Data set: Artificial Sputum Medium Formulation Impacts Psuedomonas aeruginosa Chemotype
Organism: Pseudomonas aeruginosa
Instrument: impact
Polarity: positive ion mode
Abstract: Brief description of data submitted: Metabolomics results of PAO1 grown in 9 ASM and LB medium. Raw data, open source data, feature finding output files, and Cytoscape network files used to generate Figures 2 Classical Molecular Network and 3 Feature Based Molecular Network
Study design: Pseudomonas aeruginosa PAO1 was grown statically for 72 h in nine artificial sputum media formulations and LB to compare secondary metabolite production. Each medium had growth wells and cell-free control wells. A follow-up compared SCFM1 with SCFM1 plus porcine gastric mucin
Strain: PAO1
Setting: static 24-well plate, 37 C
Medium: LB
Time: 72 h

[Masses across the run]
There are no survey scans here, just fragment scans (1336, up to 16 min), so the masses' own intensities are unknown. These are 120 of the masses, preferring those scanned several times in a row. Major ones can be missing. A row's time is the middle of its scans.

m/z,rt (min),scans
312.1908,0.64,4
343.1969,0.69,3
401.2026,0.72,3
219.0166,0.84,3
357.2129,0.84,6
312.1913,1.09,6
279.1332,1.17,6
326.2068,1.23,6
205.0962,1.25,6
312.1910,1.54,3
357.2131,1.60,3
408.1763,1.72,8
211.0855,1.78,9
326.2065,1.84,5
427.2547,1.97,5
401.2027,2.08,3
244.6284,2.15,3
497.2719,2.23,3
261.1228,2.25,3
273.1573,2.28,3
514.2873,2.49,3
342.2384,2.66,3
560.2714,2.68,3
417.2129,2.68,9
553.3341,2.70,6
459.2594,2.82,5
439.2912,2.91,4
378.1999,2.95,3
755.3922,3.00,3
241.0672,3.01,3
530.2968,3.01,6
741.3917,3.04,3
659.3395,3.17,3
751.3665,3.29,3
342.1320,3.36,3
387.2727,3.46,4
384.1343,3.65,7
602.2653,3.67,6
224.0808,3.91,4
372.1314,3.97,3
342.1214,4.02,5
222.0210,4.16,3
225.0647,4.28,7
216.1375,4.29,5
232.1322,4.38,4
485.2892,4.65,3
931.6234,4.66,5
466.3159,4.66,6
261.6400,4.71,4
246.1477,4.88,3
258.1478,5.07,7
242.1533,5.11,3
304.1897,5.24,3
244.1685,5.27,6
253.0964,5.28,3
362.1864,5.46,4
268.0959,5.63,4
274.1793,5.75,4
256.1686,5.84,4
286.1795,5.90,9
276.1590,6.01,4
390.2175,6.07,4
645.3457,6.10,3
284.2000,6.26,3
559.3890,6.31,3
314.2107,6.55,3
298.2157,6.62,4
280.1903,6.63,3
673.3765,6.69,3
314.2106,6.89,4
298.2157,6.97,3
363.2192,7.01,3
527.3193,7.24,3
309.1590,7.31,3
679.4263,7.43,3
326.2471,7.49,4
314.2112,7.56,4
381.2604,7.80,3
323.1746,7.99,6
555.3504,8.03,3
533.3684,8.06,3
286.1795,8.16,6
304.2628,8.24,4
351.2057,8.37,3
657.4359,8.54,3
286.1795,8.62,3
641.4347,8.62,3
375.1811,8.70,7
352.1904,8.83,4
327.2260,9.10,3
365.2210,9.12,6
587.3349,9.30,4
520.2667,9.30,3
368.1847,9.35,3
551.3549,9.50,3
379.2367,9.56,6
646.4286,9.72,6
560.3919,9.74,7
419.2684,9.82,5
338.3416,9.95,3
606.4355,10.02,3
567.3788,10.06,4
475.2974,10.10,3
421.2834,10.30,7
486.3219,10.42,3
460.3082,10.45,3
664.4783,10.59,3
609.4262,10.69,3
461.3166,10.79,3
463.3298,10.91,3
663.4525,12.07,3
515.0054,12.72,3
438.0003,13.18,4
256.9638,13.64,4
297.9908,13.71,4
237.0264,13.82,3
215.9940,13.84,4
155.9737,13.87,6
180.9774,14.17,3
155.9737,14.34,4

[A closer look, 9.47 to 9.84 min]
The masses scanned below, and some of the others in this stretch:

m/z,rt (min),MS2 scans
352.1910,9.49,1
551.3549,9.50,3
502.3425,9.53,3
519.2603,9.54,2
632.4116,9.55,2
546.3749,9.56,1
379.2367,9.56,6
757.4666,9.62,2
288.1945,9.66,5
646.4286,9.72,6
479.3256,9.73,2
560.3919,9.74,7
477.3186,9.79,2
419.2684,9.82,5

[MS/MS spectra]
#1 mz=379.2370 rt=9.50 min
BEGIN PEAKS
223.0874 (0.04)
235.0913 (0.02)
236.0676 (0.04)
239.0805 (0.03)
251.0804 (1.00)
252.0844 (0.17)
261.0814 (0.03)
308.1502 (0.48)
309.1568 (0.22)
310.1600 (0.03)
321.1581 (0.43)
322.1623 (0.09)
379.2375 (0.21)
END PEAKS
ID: Tentatively 1,4-bis(pentylamino)anthracene-9,10-dione, CCCCCNc1ccc(NCCCCC)c2c1C(=O)c1ccccc1C2=O (C24H30N2O2, [M+H]+). Likely class: Anthracenes.
Structure candidates for C24H30N2O2 [M+H]+, most likely first:
- 50% 1,4-bis(pentylamino)anthracene-9,10-dione, CCCCCNc1ccc(NCCCCC)c2c1C(=O)c1ccccc1C2=O
- 10% 1,4-bis(3-methylbutylamino)anthracene-9,10-dione, CC(C)CCNc1ccc(NCCC(C)C)c2c1C(=O)c1ccccc1C2=O
- 40% not listed
Peak assignments:
- 251.0804 C15H11N2O2+
- 308.1502 C19H20N2O2+•
- 309.1568 C19H21N2O2+ (loss of C5H10)
- 321.1581 C20H21N2O2+ (loss of C4H10)
- 379.2375 C24H31N2O2+ precursor

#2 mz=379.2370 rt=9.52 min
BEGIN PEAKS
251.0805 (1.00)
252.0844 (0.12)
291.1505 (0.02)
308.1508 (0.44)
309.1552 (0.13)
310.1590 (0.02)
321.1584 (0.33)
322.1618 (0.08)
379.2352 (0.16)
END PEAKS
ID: Likely formula C24H30N2O2 ([M+H]+, ion C24H31N2O2+). Likely class: Anthracenes.
Structure candidates for C24H30N2O2 [M+H]+, most likely first:
- 48% 1,4-bis(pentylamino)anthracene-9,10-dione, CCCCCNc1ccc(NCCCCC)c2c1C(=O)c1ccccc1C2=O
- 5% 1,4-bis(3-methylbutylamino)anthracene-9,10-dione, CC(C)CCNc1ccc(NCCC(C)C)c2c1C(=O)c1ccccc1C2=O
- 4% 1,4-bis(2-methylbutylamino)anthracene-9,10-dione, CCC(C)CNc1ccc(NCC(C)CC)c2c1C(=O)c1ccccc1C2=O
- 3% 1,5-bis(pentylamino)anthracene-9,10-dione, CCCCCNc1cccc2c1C(=O)c1cccc(NCCCCC)c1C2=O
- 40% not listed
Peak assignments:
- 251.0805 C15H11N2O2+
- 308.1508 C19H20N2O2+•
- 321.1584 C20H21N2O2+ (loss of C4H10)
- 379.2352 C24H31N2O2+ precursor

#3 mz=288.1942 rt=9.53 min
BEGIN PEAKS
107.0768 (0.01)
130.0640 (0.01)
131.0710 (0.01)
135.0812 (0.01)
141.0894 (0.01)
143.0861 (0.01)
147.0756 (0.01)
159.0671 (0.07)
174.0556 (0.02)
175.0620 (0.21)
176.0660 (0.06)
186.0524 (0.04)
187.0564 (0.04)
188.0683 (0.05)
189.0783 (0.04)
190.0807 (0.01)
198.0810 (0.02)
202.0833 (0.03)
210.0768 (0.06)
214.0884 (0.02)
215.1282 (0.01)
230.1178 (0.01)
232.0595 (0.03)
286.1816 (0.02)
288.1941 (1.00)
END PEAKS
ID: Composition C18H26NO2+; not identified further. A better scan would help confirm this.
Peak assignments:
- 130.0640 C9H8N+
- 135.0812 C9H11O+
- 143.0861 C11H11+
- 159.0671 C10H9NO+•
- 174.0556 C10H8NO2+
- 175.0620 C10H9NO2+•
- 189.0783 C11H11NO2+•
- 230.1178 C14H16NO2+ (loss of C4H10)
- 288.1941 C18H26NO2+ precursor

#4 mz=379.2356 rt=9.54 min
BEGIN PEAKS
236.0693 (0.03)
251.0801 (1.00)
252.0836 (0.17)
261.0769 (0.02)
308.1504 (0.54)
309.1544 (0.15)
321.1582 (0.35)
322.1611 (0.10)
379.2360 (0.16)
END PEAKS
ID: Composition C24H31N2O2+; not identified further. Likely class: Anthracenes.
Peak assignments:
- 251.0801 C15H11N2O2+
- 308.1504 C19H20N2O2+•
- 321.1582 C20H21N2O2+ (loss of C4H10)
- 379.2360 C24H31N2O2+ precursor

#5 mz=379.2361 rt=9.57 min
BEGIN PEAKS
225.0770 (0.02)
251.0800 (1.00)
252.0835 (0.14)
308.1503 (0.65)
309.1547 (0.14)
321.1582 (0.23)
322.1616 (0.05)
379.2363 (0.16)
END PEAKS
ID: Composition C24H31N2O2+; not identified further. Likely class: Anthracenes.
Peak assignments:
- 251.0800 C15H11N2O2+
- 308.1503 C19H20N2O2+•
- 321.1582 C20H21N2O2+ (loss of C4H10)
- 379.2363 C24H31N2O2+ precursor

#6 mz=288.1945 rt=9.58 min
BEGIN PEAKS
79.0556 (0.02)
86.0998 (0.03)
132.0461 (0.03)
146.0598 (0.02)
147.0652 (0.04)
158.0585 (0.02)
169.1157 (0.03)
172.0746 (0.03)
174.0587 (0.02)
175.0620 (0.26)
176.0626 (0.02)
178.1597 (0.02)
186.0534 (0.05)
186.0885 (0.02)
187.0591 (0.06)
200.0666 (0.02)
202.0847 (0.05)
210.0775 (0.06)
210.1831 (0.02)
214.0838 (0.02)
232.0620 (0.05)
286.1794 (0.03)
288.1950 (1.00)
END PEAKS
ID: Composition C18H26NO2+; not identified further.

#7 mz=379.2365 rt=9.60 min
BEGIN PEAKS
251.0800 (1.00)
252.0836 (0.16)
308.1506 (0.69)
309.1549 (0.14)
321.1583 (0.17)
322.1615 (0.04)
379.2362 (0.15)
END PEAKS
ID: Composition C24H31N2O2+; not identified further. Likely class: Anthracenes.
Peak assignments:
- 251.0800 C15H11N2O2+
- 308.1506 C19H20N2O2+•
- 321.1583 C20H21N2O2+ (loss of C4H10)
- 379.2362 C24H31N2O2+ precursor

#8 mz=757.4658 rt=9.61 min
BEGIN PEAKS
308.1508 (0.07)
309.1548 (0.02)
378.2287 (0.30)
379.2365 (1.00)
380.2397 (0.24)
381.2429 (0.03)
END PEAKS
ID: Appears at about the same time as scan 1, and together they fit one molecule, C24H30N2O2, as [M+H]+ there and [2M+H]+ here. The ion is then C48H61N4O4+.
Peak assignments:
- 378.2287 C24H30N2O2+•
- 379.2365 C24H31N2O2+

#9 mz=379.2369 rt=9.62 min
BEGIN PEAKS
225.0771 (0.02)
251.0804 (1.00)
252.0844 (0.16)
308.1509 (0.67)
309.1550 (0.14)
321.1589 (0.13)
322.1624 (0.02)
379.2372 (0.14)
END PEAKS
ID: Tentatively 1,4-bis(pentylamino)anthracene-9,10-dione, CCCCCNc1ccc(NCCCCC)c2c1C(=O)c1ccccc1C2=O (C24H30N2O2, [M+H]+). Likely class: Anthracenes.
Structure candidates for C24H30N2O2 [M+H]+, most likely first:
- 51% 1,4-bis(pentylamino)anthracene-9,10-dione, CCCCCNc1ccc(NCCCCC)c2c1C(=O)c1ccccc1C2=O
- 10% 1,4-bis(3-methylbutylamino)anthracene-9,10-dione, CC(C)CCNc1ccc(NCCC(C)C)c2c1C(=O)c1ccccc1C2=O
- 39% not listed
Peak assignments:
- 251.0804 C15H11N2O2+
- 308.1509 C19H20N2O2+•
- 321.1589 C20H21N2O2+ (loss of C4H10)
- 379.2372 C24H31N2O2+ precursor

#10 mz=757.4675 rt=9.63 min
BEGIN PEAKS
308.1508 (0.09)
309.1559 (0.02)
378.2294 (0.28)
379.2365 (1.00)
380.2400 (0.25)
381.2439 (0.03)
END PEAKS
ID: Elutes with scan 1, and the two masses fit one molecule, C24H30N2O2, as [M+H]+ there and [2M+H]+ here. The ion is then C48H61N4O4+.
Peak assignments:
- 378.2294 C24H30N2O2+•
- 379.2365 C24H31N2O2+

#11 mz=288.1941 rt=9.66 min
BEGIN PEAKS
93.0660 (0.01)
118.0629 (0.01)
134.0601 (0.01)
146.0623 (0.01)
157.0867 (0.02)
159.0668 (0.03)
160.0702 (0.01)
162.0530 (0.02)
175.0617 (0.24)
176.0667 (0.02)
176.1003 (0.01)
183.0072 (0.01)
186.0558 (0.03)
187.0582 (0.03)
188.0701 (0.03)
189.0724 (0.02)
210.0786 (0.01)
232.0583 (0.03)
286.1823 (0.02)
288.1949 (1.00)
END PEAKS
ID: Composition C18H26NO2+; not identified further. A better scan would help confirm this.
Peak assignments:
- 134.0601 C8H8NO+
- 159.0668 C10H9NO+•
- 175.0617 C10H9NO2+•
- 188.0701 C11H10NO2+
- 288.1949 C18H26NO2+ precursor

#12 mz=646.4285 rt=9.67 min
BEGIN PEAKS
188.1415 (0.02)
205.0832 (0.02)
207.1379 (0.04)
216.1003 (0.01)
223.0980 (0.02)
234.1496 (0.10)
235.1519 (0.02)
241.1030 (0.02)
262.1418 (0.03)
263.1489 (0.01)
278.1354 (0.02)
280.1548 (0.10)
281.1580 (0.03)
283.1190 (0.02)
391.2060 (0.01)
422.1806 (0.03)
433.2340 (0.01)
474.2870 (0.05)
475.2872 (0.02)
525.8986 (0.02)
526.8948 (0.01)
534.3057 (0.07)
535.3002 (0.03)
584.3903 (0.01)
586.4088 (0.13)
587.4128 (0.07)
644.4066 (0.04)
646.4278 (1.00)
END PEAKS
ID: Ion formula probably C35H61NNaO8+. A better scan would help confirm this.
Peak assignments:
- 188.1415 C11H19NNa+
- 205.0832 C10H14NaO3+
- 207.1379 C13H19O2+
- 223.0980 C15H13NO+•
- 234.1496 C14H20NO2+
- 241.1030 C10H18NaO5+
- 263.1489 C12H23O6+
- 278.1354 C13H21NNaO4+
- 280.1548 C15H22NO4+
- 391.2060 C20H32NaO6+
- 475.2872 C25H42NNaO6+•
- 534.3057 C27H45NNaO8+
- 646.4278 C35H61NNaO8+ precursor

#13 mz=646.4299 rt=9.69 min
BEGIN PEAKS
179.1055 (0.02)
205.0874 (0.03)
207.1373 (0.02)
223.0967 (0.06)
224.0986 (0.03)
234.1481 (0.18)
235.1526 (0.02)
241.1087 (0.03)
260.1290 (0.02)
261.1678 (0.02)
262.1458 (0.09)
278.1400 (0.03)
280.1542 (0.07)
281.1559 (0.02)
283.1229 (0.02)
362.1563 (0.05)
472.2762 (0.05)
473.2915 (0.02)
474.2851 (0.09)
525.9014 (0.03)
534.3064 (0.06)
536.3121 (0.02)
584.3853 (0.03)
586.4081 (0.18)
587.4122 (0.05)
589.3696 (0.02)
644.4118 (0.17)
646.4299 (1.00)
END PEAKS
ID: Ion formula probably C35H61NNaO8+. A better scan would help confirm this.
Peak assignments:
- 179.1055 C11H15O2+
- 205.0874 C15H11N+•
- 207.1373 C13H19O2+
- 223.0967 C12H15O4+
- 234.1481 C14H20NO2+
- 241.1087 C15H15NO2+•
- 260.1290 C15H18NO3+
- 261.1678 C13H25O5+
- 280.1542 C15H22NO4+
- 362.1563 C17H25NNaO6+
- 472.2762 C26H41NaO6+•
- 589.3696 C32H54NaO8+ (loss of C3H7N)
- 646.4299 C35H61NNaO8+ precursor

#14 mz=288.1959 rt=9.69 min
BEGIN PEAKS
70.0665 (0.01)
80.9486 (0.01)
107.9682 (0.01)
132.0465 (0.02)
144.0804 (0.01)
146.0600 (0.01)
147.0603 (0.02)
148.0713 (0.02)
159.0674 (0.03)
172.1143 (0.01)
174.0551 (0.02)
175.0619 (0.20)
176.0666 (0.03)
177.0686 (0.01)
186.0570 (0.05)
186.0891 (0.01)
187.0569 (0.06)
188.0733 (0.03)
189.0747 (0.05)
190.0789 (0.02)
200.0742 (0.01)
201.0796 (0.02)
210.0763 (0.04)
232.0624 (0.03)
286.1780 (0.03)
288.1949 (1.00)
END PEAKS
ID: Ion formula probably C18H26NO2+.

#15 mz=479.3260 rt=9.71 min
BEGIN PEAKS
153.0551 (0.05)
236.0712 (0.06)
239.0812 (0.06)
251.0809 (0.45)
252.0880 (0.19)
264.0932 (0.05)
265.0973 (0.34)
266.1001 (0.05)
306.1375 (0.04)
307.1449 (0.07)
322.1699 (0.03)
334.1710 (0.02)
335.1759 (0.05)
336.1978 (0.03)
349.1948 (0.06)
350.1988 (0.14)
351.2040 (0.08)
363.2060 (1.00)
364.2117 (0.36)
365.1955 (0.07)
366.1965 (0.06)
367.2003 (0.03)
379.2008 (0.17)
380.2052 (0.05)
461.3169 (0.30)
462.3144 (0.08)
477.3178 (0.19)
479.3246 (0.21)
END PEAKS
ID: Likely formula C30H42N2O3 ([M+H]+, ion C30H43N2O3+). Likely class: Anthracenes.
Peak assignments:
- 153.0551 C8H9O3+
- 236.0712 C15H10NO2+
- 239.0812 C14H11N2O2+
- 251.0809 C15H11N2O2+
- 252.0880 C15H12N2O2+•
- 265.0973 C16H13N2O2+
- 307.1449 C19H19N2O2+
- 335.1759 C21H23N2O2+
- 350.1988 C22H26N2O2+•
- 351.2040 C22H27N2O2+
- 363.2060 C23H27N2O2+
- 379.2008 C23H27N2O3+
- 461.3169 C30H41N2O2+ (loss of H2O)

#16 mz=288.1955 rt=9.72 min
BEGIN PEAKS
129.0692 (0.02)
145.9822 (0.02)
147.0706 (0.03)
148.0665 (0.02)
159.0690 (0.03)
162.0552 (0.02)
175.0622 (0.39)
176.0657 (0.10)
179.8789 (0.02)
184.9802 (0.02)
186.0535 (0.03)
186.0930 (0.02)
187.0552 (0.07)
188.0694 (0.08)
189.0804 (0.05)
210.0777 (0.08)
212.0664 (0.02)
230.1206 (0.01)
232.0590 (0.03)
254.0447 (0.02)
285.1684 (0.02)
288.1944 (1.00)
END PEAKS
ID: Composition C18H26NO2+; not identified further. Likely class: Quinolines and derivatives. A better scan would help confirm this.
Peak assignments:
- 129.0692 C10H9+
- 162.0552 C9H8NO2+
- 175.0622 C10H9NO2+•
- 188.0694 C11H10NO2+
- 288.1944 C18H26NO2+ precursor

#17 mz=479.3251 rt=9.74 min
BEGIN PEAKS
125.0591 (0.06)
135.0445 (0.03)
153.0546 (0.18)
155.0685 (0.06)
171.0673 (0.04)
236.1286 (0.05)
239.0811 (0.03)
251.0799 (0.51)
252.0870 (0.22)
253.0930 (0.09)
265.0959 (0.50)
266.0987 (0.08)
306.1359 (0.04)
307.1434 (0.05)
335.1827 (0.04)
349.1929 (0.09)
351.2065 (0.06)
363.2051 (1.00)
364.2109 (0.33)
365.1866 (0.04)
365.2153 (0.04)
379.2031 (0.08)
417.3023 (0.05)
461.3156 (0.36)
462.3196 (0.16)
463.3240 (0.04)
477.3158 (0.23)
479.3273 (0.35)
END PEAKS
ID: Likely formula C30H42N2O3 ([M+H]+, ion C30H43N2O3+). Likely class: Anthracenes.
Peak assignments:
- 125.0591 C7H9O2+
- 153.0546 C8H9O3+
- 236.1286 C13H18NO3+
- 251.0799 C15H11N2O2+
- 252.0870 C15H12N2O2+•
- 265.0959 C16H13N2O2+
- 307.1434 C19H19N2O2+
- 351.2065 C22H27N2O2+
- 363.2051 C23H27N2O2+
- 379.2031 C23H27N2O3+
- 461.3156 C30H41N2O2+ (loss of H2O)
- 479.3273 C30H43N2O3+ precursor

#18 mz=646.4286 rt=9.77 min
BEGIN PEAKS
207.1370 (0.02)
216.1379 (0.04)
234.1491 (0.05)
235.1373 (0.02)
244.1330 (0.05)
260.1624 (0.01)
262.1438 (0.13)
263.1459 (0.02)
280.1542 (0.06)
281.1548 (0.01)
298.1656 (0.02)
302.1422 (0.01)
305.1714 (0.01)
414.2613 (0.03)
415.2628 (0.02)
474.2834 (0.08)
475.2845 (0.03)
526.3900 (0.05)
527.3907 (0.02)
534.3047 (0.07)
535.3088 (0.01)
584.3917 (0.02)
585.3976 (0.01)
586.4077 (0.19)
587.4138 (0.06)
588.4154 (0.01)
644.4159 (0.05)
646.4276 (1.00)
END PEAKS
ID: Ion formula probably C35H61NNaO8+.
Peak assignments:
- 207.1370 C13H19O2+
- 216.1379 C14H18NO+
- 234.1491 C14H20NO2+
- 244.1330 C15H18NO2+
- 262.1438 C15H20NO3+
- 280.1542 C15H22NO4+
- 298.1656 C15H24NO5+
- 305.1714 C16H26NaO4+
- 414.2613 C23H37NNaO4+
- 415.2628 C20H40NaO7+
- 474.2834 C25H41NNaO6+
- 526.3900 C33H52NO4+
- 534.3047 C27H45NNaO8+
- 646.4276 C35H61NNaO8+ precursor

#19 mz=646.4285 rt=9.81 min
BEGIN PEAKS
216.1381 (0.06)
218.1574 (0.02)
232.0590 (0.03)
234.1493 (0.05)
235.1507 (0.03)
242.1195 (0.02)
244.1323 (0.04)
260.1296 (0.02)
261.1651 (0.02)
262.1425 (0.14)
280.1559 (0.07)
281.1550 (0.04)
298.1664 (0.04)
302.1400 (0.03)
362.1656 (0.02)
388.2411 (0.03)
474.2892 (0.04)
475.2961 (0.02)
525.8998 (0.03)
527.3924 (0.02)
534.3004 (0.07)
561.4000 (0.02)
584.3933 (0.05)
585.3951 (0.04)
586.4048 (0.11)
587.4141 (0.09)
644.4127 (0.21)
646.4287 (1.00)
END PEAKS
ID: Likely formula C35H61NO8 ([M+Na]+, ion C35H61NNaO8+). A better scan would help confirm this.
Peak assignments:
- 216.1381 C14H18NO+
- 232.0590 C12H10NO4+
- 234.1493 C14H20NO2+
- 244.1323 C15H18NO2+
- 262.1425 C15H20NO3+
- 534.3004 C27H45NNaO8+
- 585.3951 C33H56NNaO6+•
- 586.4048 C33H57NNaO6+ (loss of C2H4O2)
- 646.4287 C35H61NNaO8+ precursor

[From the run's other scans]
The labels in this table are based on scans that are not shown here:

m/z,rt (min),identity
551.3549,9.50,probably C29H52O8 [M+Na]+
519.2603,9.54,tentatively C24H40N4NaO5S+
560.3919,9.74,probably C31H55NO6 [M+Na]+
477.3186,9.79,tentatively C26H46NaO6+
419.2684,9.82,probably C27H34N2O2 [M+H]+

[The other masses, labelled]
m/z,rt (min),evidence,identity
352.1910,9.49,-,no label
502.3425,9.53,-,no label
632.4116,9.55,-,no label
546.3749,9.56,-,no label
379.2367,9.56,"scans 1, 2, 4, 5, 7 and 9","tentatively 1,4-bis(pentylamino)anthracene-9,10-dione, C24H30N2O2 [M+H]+, usually a lab contaminant"
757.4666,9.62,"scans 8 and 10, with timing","probably [2M+H]+ of the molecule that gives 379.2367 (tentatively 1,4-bis(pentylamino)anthracene-9,10-dione), usually a lab contaminant"
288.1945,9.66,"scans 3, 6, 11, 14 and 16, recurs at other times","probably C18H26NO2+ (perhaps background, or a peak's tail)"
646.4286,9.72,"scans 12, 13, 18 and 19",probably C35H61NO8 [M+Na]+
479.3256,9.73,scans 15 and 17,probably C30H42N2O3 [M+H]+

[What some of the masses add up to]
- At 9.56 min, 2 masses probably come from one molecule, tentatively 1,4-bis(pentylamino)anthracene-9,10-dione (C24H30N2O2), usually a lab contaminant: 379.2367 [M+H]+ and 757.4666 [2M+H]+.